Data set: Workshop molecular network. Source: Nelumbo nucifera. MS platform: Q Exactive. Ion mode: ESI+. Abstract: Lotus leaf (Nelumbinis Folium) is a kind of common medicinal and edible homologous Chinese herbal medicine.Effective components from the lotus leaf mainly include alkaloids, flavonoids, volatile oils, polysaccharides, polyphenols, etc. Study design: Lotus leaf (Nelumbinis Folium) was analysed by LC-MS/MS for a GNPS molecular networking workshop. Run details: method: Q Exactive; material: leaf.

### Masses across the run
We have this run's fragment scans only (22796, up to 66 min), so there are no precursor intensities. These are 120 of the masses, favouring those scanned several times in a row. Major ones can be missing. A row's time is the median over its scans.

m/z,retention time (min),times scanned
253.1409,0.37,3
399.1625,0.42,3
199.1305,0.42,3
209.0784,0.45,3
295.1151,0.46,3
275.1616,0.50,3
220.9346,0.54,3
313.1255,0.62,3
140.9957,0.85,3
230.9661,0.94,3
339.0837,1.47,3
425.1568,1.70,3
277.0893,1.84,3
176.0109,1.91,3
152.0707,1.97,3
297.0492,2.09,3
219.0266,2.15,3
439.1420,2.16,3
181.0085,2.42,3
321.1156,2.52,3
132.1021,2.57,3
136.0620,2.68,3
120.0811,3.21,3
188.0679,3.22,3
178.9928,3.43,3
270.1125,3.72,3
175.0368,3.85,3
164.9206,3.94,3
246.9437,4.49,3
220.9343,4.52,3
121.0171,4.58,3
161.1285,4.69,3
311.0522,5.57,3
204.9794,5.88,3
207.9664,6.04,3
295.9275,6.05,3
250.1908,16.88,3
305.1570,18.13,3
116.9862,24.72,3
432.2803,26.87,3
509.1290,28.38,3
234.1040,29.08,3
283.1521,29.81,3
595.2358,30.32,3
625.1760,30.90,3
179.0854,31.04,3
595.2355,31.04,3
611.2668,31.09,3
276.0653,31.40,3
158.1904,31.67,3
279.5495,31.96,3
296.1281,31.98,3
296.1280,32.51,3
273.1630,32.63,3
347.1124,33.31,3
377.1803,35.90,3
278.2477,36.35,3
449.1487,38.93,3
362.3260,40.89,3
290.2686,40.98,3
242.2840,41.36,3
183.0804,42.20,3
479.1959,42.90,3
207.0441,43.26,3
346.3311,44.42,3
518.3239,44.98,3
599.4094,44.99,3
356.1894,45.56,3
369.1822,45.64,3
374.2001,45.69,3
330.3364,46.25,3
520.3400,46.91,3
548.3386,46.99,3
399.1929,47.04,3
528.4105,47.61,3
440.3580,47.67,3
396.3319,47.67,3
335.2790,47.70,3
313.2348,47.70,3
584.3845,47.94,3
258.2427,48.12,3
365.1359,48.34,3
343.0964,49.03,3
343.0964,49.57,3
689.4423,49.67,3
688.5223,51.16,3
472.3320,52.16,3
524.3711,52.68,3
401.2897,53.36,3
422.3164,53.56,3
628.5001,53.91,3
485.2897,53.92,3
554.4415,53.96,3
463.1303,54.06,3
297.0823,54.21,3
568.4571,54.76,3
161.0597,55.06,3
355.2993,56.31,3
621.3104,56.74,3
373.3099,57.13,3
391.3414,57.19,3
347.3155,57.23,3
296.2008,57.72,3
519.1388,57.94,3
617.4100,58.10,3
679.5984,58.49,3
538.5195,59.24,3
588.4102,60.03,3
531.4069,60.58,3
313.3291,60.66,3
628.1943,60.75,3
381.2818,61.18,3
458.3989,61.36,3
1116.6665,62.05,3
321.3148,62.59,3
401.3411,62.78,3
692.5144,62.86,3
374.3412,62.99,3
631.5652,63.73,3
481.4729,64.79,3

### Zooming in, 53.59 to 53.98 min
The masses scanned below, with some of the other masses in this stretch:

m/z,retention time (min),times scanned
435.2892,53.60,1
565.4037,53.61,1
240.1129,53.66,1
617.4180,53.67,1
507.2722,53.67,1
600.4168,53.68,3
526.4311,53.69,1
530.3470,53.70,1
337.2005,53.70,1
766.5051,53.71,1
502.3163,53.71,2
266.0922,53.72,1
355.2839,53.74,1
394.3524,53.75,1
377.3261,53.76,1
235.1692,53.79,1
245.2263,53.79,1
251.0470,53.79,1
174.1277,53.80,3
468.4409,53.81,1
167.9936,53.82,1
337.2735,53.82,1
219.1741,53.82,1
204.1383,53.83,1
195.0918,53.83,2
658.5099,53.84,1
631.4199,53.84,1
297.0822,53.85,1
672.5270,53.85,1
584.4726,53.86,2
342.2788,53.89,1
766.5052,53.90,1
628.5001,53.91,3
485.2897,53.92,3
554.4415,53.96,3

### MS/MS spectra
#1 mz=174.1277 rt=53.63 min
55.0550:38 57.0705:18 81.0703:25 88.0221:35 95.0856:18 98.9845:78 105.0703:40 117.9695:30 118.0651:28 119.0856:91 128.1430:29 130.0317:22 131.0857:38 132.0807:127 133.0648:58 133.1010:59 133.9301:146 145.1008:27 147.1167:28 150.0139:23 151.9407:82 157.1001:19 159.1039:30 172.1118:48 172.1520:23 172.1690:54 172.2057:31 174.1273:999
Ion formula C12H16N+; adduct and structure open.

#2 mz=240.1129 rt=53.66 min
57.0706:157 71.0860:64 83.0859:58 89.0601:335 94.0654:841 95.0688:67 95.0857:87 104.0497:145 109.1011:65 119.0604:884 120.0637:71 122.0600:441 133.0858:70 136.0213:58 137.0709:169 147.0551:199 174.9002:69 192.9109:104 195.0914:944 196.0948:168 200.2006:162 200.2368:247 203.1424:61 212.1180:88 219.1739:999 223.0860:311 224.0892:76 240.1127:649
Ion C14H14N3O+, likely [M+H]+ of C14H13N3O; structure open.
Fragment ions:
m/z 57.0706 C4H9+ (C10H5N3O lost)
m/z 94.0654 C6H8N+ (C8H6N2O lost)
m/z 104.0497 C7H6N+ (C7H8N2O lost)
m/z 119.0604 C7H7N2+ (C7H7NO lost)
m/z 122.0600 C7H8NO+ (C7H6N2 lost)
m/z 137.0709 C7H9N2O+ (C7H5N lost)
m/z 147.0551 C8H7N2O+ (C6H7N lost)
m/z 195.0914 C13H11N2+ (CH3NO lost)
m/z 212.1180 C13H14N3+ (CO lost)
m/z 223.0860 C14H11N2O+ (NH3 lost)
m/z 240.1127 precursor

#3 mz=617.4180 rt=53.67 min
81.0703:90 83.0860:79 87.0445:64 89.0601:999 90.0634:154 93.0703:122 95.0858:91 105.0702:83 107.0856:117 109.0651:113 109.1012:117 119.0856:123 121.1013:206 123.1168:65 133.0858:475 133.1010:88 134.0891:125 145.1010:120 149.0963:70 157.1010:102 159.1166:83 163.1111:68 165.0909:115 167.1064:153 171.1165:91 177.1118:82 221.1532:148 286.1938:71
Low-mass fragments fit 171.1165 C13H15+, 159.1166 C12H15+, 157.1010 C12H13+, 149.0963 C10H13O+, 145.1010 C11H13+, 133.1010 C10H13+, 133.0858 C6H13O3+, 123.1168 C9H15+, 121.1013 C9H13+, 119.0856 C9H11+, 109.1012 C8H13+, 109.0651 C7H9O+, 107.0856 C8H11+, 105.0702 C8H9+, 95.0858 C7H11+, 93.0703 C7H9+, 89.0601 C4H9O2+, 87.0445 C4H7O2+, 83.0860 C6H11+, 81.0703 C6H9+. Commonly read as 133.0858 (polyethylene glycol unit), 89.0601 (polyethylene glycol unit), though other structures fit. Candidate ion formulas, none certain: C33H62O8P+ 0.38.

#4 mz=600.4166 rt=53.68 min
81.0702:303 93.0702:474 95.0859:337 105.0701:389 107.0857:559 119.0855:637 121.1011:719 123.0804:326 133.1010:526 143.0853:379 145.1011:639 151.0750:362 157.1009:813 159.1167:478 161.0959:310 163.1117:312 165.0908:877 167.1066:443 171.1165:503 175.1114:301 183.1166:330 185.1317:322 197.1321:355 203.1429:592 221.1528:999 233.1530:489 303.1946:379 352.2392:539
Low-mass fragments fit 163.1117 C11H15O+, 161.0959 C11H13O+, 159.1167 C12H15+, 157.1009 C12H13+, 145.1011 C11H13+, 143.0853 C11H11+, 133.1010 C10H13+, 123.0804 C8H11O+, 121.1011 C9H13+, 119.0855 C9H11+, 107.0857 C8H11+, 105.0701 C8H9+, 95.0859 C7H11+, 93.0702 C7H9+, 81.0702 C6H9+.

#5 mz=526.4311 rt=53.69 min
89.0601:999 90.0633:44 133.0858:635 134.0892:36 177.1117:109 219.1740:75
Ion C27H60NO8+, likely [M+NH4]+ of C27H56O8; structure open. Likely class: Organooxygen compounds.
Fragment ions:
m/z 219.1740 C15H23O+
Candidates for C27H56O8 [M+NH4]+, with the chance of each:
CCCCCCCCCCCCCOCCOCCOCCOCCOCCOCCOCCO 19%
CCCCCCCCCCCC(C)OCCOCCOCCOCCOCCOCCOCCO (in silico) 10%
something else 71%

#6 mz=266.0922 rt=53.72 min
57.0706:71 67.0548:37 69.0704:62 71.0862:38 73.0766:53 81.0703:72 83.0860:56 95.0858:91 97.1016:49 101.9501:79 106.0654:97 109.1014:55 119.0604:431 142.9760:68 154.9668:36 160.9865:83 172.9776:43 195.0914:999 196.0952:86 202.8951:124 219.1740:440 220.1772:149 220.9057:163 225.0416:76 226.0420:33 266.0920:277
Tentative composition C15H12N3O2+.
Fragment ions:
m/z 106.0654 C7H8N+ (C8H4N2O2 lost)
m/z 119.0604 C7H7N2+ (C8H5NO2 lost)
m/z 195.0914 C13H11N2+ (C2HNO2 lost)
m/z 266.0920 precursor

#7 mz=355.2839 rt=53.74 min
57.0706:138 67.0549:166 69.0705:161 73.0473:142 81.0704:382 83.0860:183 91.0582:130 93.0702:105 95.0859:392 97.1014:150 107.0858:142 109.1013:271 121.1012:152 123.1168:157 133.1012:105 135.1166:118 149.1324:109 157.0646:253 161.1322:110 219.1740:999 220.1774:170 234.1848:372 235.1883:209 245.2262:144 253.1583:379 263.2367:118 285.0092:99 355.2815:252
Ion C21H39O4+, likely [M+H]+ of C21H38O4; structure open.
Fragment ions:
m/z 57.0706 C4H9+
m/z 67.0549 C5H7+
m/z 69.0705 C5H9+
m/z 81.0704 C6H9+
m/z 83.0860 C6H11+
m/z 93.0702 C7H9+
m/z 95.0859 C7H11+
m/z 97.1014 C7H13+
m/z 107.0858 C8H11+
m/z 109.1013 C8H13+
m/z 121.1012 C9H13+
m/z 123.1168 C9H15+
m/z 133.1012 C10H13+
m/z 135.1166 C10H15+
m/z 149.1324 C11H17+
m/z 161.1322 C12H17+
m/z 245.2262 C18H29+
m/z 263.2367 C18H31O+ (C3H8O3 lost)
m/z 355.2815 precursor

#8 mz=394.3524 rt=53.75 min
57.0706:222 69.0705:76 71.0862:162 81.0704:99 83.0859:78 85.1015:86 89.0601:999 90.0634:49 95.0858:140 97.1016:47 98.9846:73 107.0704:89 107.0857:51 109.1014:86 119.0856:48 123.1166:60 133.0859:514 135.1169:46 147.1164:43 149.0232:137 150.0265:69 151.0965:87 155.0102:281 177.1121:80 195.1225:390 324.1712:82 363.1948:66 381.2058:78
Ion C21H48NO5+, likely [M+NH4]+ of C21H44O5; structure open. Likely class: Organooxygen compounds.
Fragment ions:
m/z 57.0706 C4H9+
m/z 69.0705 C5H9+
m/z 71.0862 C5H11+
m/z 81.0704 C6H9+
m/z 83.0859 C6H11+
m/z 85.1015 C6H13+
m/z 95.0858 C7H11+
m/z 97.1016 C7H13+
m/z 107.0704 C4H11O3+
m/z 107.0857 C8H11+
m/z 109.1014 C8H13+
m/z 119.0856 C9H11+
m/z 123.1166 C9H15+
m/z 135.1169 C10H15+
m/z 147.1164 C11H15+
m/z 151.0965 C6H15O4+
m/z 195.1225 C8H19O5+ (C13H29N lost)

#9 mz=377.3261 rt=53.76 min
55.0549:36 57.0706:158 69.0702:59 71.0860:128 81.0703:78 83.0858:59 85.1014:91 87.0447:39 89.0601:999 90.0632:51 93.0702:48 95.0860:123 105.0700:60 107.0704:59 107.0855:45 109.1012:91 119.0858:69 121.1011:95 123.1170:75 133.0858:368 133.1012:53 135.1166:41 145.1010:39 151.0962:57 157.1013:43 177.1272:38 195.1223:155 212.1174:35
Ion C21H45O5+, likely [M+H]+ of C21H44O5; structure open. Likely class: Organooxygen compounds.
Fragment ions:
m/z 57.0706 C4H9+
m/z 69.0702 C5H9+
m/z 71.0860 C5H11+
m/z 81.0703 C6H9+
m/z 83.0858 C6H11+
m/z 85.1014 C6H13+
m/z 93.0702 C7H9+
m/z 95.0860 C7H11+
m/z 105.0700 C8H9+
m/z 107.0704 C4H11O3+
m/z 107.0855 C8H11+
m/z 109.1012 C8H13+
m/z 119.0858 C9H11+
m/z 121.1011 C9H13+
m/z 123.1170 C9H15+
m/z 133.1012 C10H13+
m/z 135.1166 C10H15+
m/z 151.0962 C6H15O4+
m/z 195.1223 C8H19O5+ (C13H26 lost)
Candidates for C21H44O5 [M+H]+, with the chance of each:
2-[2-[2-(2-tridecoxyethoxy)ethoxy]ethoxy]ethanol, CCCCCCCCCCCCCOCCOCCOCCOCCO 31%
something else 69%

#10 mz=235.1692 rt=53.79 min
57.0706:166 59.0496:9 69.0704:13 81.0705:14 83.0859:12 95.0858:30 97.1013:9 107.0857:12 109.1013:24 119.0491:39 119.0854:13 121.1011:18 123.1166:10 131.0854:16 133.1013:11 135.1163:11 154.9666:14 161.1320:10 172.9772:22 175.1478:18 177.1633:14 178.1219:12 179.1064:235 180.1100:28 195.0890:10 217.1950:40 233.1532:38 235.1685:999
Ion C15H23O2+, likely [M+H]+ of C15H22O2; structure open.
Fragment ions:
m/z 57.0706 C4H9+ (C11H14O2 lost)
m/z 69.0704 C5H9+ (C10H14O2 lost)
m/z 81.0705 C6H9+ (C9H14O2 lost)
m/z 83.0859 C6H11+ (C9H12O2 lost)
m/z 95.0858 C7H11+ (C8H12O2 lost)
m/z 107.0857 C8H11+ (C7H12O2 lost)
m/z 109.1013 C8H13+ (C7H10O2 lost)
m/z 119.0491 C8H7O+ (C7H16O lost)
m/z 119.0854 C9H11+ (C6H12O2 lost)
m/z 121.1011 C9H13+ (C6H10O2 lost)
m/z 123.1166 C9H15+ (C6H8O2 lost)
m/z 131.0854 C10H11+ (C5H12O2 lost)
m/z 133.1013 C10H13+ (C5H10O2 lost)
m/z 135.1163 C10H15+ (C5H8O2 lost)
m/z 161.1320 C12H17+ (C3H6O2 lost)
m/z 175.1478 C13H19+ (C2H4O2 lost)
m/z 177.1633 C13H21+ (C2H2O2 lost)
m/z 179.1064 C11H15O2+ (C4H8 lost)
m/z 235.1685 precursor
Candidates for C15H22O2 [M+H]+, with the chance of each:
3,5-Ditert-butyl-4-hydroxybenzaldehyde, CC(C)(C)c1cc(C=O)cc(C(C)(C)C)c1O 44%
3,5-Di-tert-butylsalicylaldehyde, CC(C)(C)c1cc(C=O)c(O)c(C(C)(C)C)c1 16%
something else 40%

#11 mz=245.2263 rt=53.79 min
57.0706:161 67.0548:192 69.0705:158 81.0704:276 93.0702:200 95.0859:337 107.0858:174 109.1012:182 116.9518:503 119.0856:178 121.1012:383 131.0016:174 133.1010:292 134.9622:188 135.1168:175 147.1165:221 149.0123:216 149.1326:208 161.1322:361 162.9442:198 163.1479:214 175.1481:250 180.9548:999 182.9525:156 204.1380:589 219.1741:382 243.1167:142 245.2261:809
Ion formula C18H29+; adduct and structure open. This ion alone may not settle the call.
Fragment ions:
m/z 57.0706 C4H9+ (C14H20 lost)
m/z 67.0548 C5H7+ (C13H22 lost)
m/z 69.0705 C5H9+ (C13H20 lost)
m/z 81.0704 C6H9+ (C12H20 lost)
m/z 93.0702 C7H9+ (C11H20 lost)
m/z 95.0859 C7H11+ (C11H18 lost)
m/z 107.0858 C8H11+ (C10H18 lost)
m/z 109.1012 C8H13+ (C10H16 lost)
m/z 119.0856 C9H11+ (C9H18 lost)
m/z 121.1012 C9H13+ (C9H16 lost)
m/z 133.1010 C10H13+ (C8H16 lost)
m/z 135.1168 C10H15+ (C8H14 lost)
m/z 147.1165 C11H15+ (C7H14 lost)
m/z 149.1326 C11H17+ (C7H12 lost)
m/z 161.1322 C12H17+ (C6H12 lost)
m/z 163.1479 C12H19+ (C6H10 lost)
m/z 175.1481 C13H19+ (C5H10 lost)
m/z 245.2261 precursor

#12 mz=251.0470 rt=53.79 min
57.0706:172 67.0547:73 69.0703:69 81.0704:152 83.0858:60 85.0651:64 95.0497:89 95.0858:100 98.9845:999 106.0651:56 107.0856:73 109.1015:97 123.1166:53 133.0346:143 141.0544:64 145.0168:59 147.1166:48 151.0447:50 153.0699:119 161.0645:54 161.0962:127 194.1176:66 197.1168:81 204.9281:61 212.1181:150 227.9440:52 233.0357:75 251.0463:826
Precursor loses H3PO4 to 153.0699. Candidate ion formulas, none certain: C12H12O4P+ 0.63; C13H12ClO3+ 0.36. If right, neutral C12H11O4P, [M+H]+. If C12H12O4P+: fragment formulas: 233.0357 C12H10O3P+, 153.0699 C12H9+, 98.9845 H4O4P+, 95.0497 C6H7O+, 81.0704 C6H9+, 67.0547 C5H7+.

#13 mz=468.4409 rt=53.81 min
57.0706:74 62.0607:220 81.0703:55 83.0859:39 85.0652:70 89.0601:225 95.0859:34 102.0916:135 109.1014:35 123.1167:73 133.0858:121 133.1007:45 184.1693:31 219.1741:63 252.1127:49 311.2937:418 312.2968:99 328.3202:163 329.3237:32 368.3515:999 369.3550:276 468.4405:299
Ion formula C29H58NO3+; adduct and structure open.

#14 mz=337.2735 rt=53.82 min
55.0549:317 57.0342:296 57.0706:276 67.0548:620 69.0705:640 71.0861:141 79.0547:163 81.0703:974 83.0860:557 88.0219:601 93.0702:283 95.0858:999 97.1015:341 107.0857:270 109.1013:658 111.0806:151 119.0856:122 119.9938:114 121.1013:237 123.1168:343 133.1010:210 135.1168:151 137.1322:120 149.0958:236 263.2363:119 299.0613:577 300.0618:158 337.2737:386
Appears at about the same time as scan 7, and together they fit one molecule, C21H38O4, as [M+H]+ there and [M+H-H2O]+ here. Probably MG 18:2, C21H38O4, as [M+H-H2O]+.
Fragment ions:
m/z 55.0549 C4H7+
m/z 57.0342 C3H5O+
m/z 57.0706 C4H9+
m/z 67.0548 C5H7+
m/z 69.0705 C5H9+
m/z 71.0861 C5H11+
m/z 79.0547 C6H7+
m/z 81.0703 C6H9+
m/z 83.0860 C6H11+
m/z 93.0702 C7H9+
m/z 95.0858 C7H11+
m/z 97.1015 C7H13+
m/z 107.0857 C8H11+
m/z 109.1013 C8H13+
m/z 111.0806 C7H11O+
m/z 119.0856 C9H11+
m/z 121.1013 C9H13+
m/z 123.1168 C9H15+
m/z 133.1010 C10H13+
m/z 135.1168 C10H15+
m/z 137.1322 C10H17+
m/z 149.0958 C10H13O+ (C11H24O2 lost)
m/z 263.2363 C18H31O+ (C3H6O2 lost)
m/z 337.2737 precursor

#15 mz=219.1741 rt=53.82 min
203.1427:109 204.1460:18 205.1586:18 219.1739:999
Ion formula C15H23O+; adduct and structure open. May be an in-source fragment.
Fragment ions:
m/z 203.1427 C14H19O+ (CH4 lost)
m/z 205.1586 C14H21O+ (CH2 lost)
m/z 219.1739 precursor

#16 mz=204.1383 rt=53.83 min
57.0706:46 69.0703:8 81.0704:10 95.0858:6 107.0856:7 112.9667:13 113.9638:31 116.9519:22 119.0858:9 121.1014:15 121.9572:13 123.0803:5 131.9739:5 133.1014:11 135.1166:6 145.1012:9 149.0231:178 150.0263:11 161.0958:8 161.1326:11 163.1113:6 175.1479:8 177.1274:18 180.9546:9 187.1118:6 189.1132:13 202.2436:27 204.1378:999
Tentative composition C13H18NO+.

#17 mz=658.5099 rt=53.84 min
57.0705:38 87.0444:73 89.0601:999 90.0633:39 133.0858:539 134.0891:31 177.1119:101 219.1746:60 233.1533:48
Ion C33H72NO11+, likely [M+NH4]+ of C33H68O11; structure open. Likely class: Organooxygen compounds.
Fragment ions:
m/z 87.0444 C4H7O2+
m/z 89.0601 C4H9O2+
m/z 133.0858 C6H13O3+
m/z 177.1119 C8H17O4+
m/z 219.1746 C15H23O+
m/z 233.1533 C15H21O2+
Candidates for C33H68O11 [M+NH4]+, with the chance of each:
C13-Alcohol-10-ethoxylate, CCCCCCCCCCCCCOCCOCCOCCOCCOCCOCCOCCOCCOCCOCCO 11%
CCCCCCCCCCCC(C)OCCOCCOCCOCCOCCOCCOCCOCCOCCOCCO 11%
CC(C)CCCCCCCCCCOCCOCCOCCOCCOCCOCCOCCOCCOCCOCCO 5%
something else 73%

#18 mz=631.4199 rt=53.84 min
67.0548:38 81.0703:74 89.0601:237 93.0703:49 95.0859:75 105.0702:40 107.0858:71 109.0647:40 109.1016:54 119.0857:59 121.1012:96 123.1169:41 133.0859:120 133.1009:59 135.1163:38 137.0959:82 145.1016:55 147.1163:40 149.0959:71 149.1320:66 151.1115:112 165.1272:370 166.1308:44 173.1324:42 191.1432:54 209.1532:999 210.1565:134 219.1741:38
Tentative composition C37H59O8+.
Fragment ions:
m/z 81.0703 C6H9+
m/z 93.0703 C7H9+
m/z 95.0859 C7H11+
m/z 107.0858 C8H11+
m/z 109.0647 C7H9O+
m/z 109.1016 C8H13+
m/z 119.0857 C9H11+
m/z 121.1012 C9H13+
m/z 123.1169 C9H15+
m/z 133.1009 C10H13+
m/z 137.0959 C9H13O+
m/z 145.1016 C11H13+
m/z 149.0959 C10H13O+
m/z 149.1320 C11H17+
m/z 151.1115 C10H15O+
m/z 165.1272 C11H17O+
m/z 173.1324 C13H17+
m/z 191.1432 C13H19O+
m/z 209.1532 C13H21O2+

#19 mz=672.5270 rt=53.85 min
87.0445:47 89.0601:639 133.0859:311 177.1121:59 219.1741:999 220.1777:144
Tentative composition C34H74NO11+. The call may need more than this one scan.
Fragment ions:
m/z 87.0445 C4H7O2+
m/z 89.0601 C4H9O2+
m/z 133.0859 C6H13O3+
m/z 177.1121 C8H17O4+
m/z 219.1741 C15H23O+
Candidates for C34H70O11 [M+NH4]+, with the chance of each:
CCCCCCCCCCCCCCOCCOCCOCCOCCOCCOCCOCCOCCOCCOCCO 24%
something else 76%

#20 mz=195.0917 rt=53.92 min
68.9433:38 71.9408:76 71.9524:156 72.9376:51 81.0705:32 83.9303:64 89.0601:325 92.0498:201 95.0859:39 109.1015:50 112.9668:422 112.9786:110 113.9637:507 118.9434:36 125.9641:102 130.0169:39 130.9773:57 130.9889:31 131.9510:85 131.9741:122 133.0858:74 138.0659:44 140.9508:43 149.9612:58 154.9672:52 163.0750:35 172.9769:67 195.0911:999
Tentative composition C13H11N2+. May be an in-source fragment. Some main peaks are unassigned, so the spectrum may be mixed.

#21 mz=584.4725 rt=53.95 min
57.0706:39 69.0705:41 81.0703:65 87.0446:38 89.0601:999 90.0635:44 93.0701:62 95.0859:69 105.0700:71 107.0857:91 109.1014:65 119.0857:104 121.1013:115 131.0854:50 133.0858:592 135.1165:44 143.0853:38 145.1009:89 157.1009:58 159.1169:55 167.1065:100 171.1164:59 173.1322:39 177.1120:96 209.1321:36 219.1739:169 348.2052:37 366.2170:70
Tentative composition C30H66NO9+.
Fragment ions:
m/z 69.0705 C5H9+
m/z 81.0703 C6H9+
m/z 89.0601 C4H9O2+
m/z 93.0701 C7H9+
m/z 95.0859 C7H11+
m/z 105.0700 C8H9+
m/z 107.0857 C8H11+
m/z 109.1014 C8H13+
m/z 119.0857 C9H11+
m/z 121.1013 C9H13+
m/z 131.0854 C10H11+
m/z 133.0858 C6H13O3+
m/z 135.1165 C10H15+
m/z 145.1009 C11H13+
m/z 157.1009 C12H13+
m/z 159.1169 C12H15+
m/z 167.1065 C10H15O2+
m/z 171.1164 C13H15+
m/z 177.1120 C8H17O4+
m/z 219.1739 C15H23O+
Candidates for C30H62O9 [M+NH4]+, with the chance of each:
CCCCCCCCCCCCCCOCCOCCOCCOCCOCCOCCOCCOCCO 37%
something else 63%

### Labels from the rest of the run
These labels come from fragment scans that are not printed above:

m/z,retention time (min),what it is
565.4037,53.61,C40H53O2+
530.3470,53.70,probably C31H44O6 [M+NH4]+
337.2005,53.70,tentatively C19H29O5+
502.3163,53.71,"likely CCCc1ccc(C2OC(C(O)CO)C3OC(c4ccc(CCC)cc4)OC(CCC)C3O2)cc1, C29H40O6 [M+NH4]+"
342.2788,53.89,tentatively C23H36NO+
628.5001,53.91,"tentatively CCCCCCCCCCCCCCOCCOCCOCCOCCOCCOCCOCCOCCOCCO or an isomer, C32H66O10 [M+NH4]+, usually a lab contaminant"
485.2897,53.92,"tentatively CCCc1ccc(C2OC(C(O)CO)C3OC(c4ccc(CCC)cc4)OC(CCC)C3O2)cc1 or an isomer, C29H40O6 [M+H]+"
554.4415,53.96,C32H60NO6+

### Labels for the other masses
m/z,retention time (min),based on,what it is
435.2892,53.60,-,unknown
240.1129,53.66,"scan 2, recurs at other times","probably C14H13N3O [M+H]+ (perhaps background, or a peak's tail)"
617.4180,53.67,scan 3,unknown
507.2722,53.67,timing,probably [M+Na]+ of the molecule that gives 502.3163 (C29H40O6)
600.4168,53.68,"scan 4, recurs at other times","unknown (perhaps background, or a peak's tail)"
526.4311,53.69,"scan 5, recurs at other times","probably C27H56O8 [M+NH4]+ (perhaps background, or a peak's tail)"
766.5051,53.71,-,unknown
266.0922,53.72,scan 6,tentatively C15H12N3O2+
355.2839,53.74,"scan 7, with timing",probably [M+H]+ of the molecule that gives 337.2735 (likely MG 18:2)
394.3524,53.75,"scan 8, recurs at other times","probably C21H44O5 [M+NH4]+ (perhaps background, or a peak's tail)"
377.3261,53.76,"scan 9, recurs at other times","probably C21H44O5 [M+H]+ (perhaps background, or a peak's tail)"
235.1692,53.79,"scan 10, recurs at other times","probably C15H22O2 [M+H]+ (perhaps background, or a peak's tail)"
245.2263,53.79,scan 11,probably C18H29+
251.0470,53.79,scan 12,unknown
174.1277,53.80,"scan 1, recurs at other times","probably C12H16N+ (perhaps background, or a peak's tail)"
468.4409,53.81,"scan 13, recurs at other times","probably C29H58NO3+ (perhaps background, or a peak's tail)"
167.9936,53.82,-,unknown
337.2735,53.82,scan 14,"likely MG 18:2, C21H38O4 [M+H-H2O]+"
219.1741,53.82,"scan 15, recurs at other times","C15H23O+ (perhaps background, or a peak's tail)"
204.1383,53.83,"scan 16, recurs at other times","tentatively C13H18NO+ (perhaps background, or a peak's tail)"
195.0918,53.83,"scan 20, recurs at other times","tentatively C13H11N2+ (the spectrum may be mixed) (perhaps background, or a peak's tail)"
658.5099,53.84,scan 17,probably C33H68O11 [M+NH4]+
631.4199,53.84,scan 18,tentatively C37H59O8+
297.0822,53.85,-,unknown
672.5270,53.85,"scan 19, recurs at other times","tentatively C34H74NO11+ (perhaps background, or a peak's tail)"
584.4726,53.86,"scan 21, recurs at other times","tentatively C30H66NO9+ (perhaps background, or a peak's tail)"
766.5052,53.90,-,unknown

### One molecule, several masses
- At 53.71 min, 2 masses probably come from one molecule, likely CCCc1ccc(C2OC(C(O)CO)C3OC(c4ccc(CCC)cc4)OC(CCC)C3O2)cc1 (C29H40O6): 502.3163 [M+NH4]+ and 507.2722 [M+Na]+.
- At 53.82 min, 2 masses probably come from one molecule, likely MG 18:2 (C21H38O4): 337.2735 [M+H-H2O]+ and 355.2839 [M+H]+.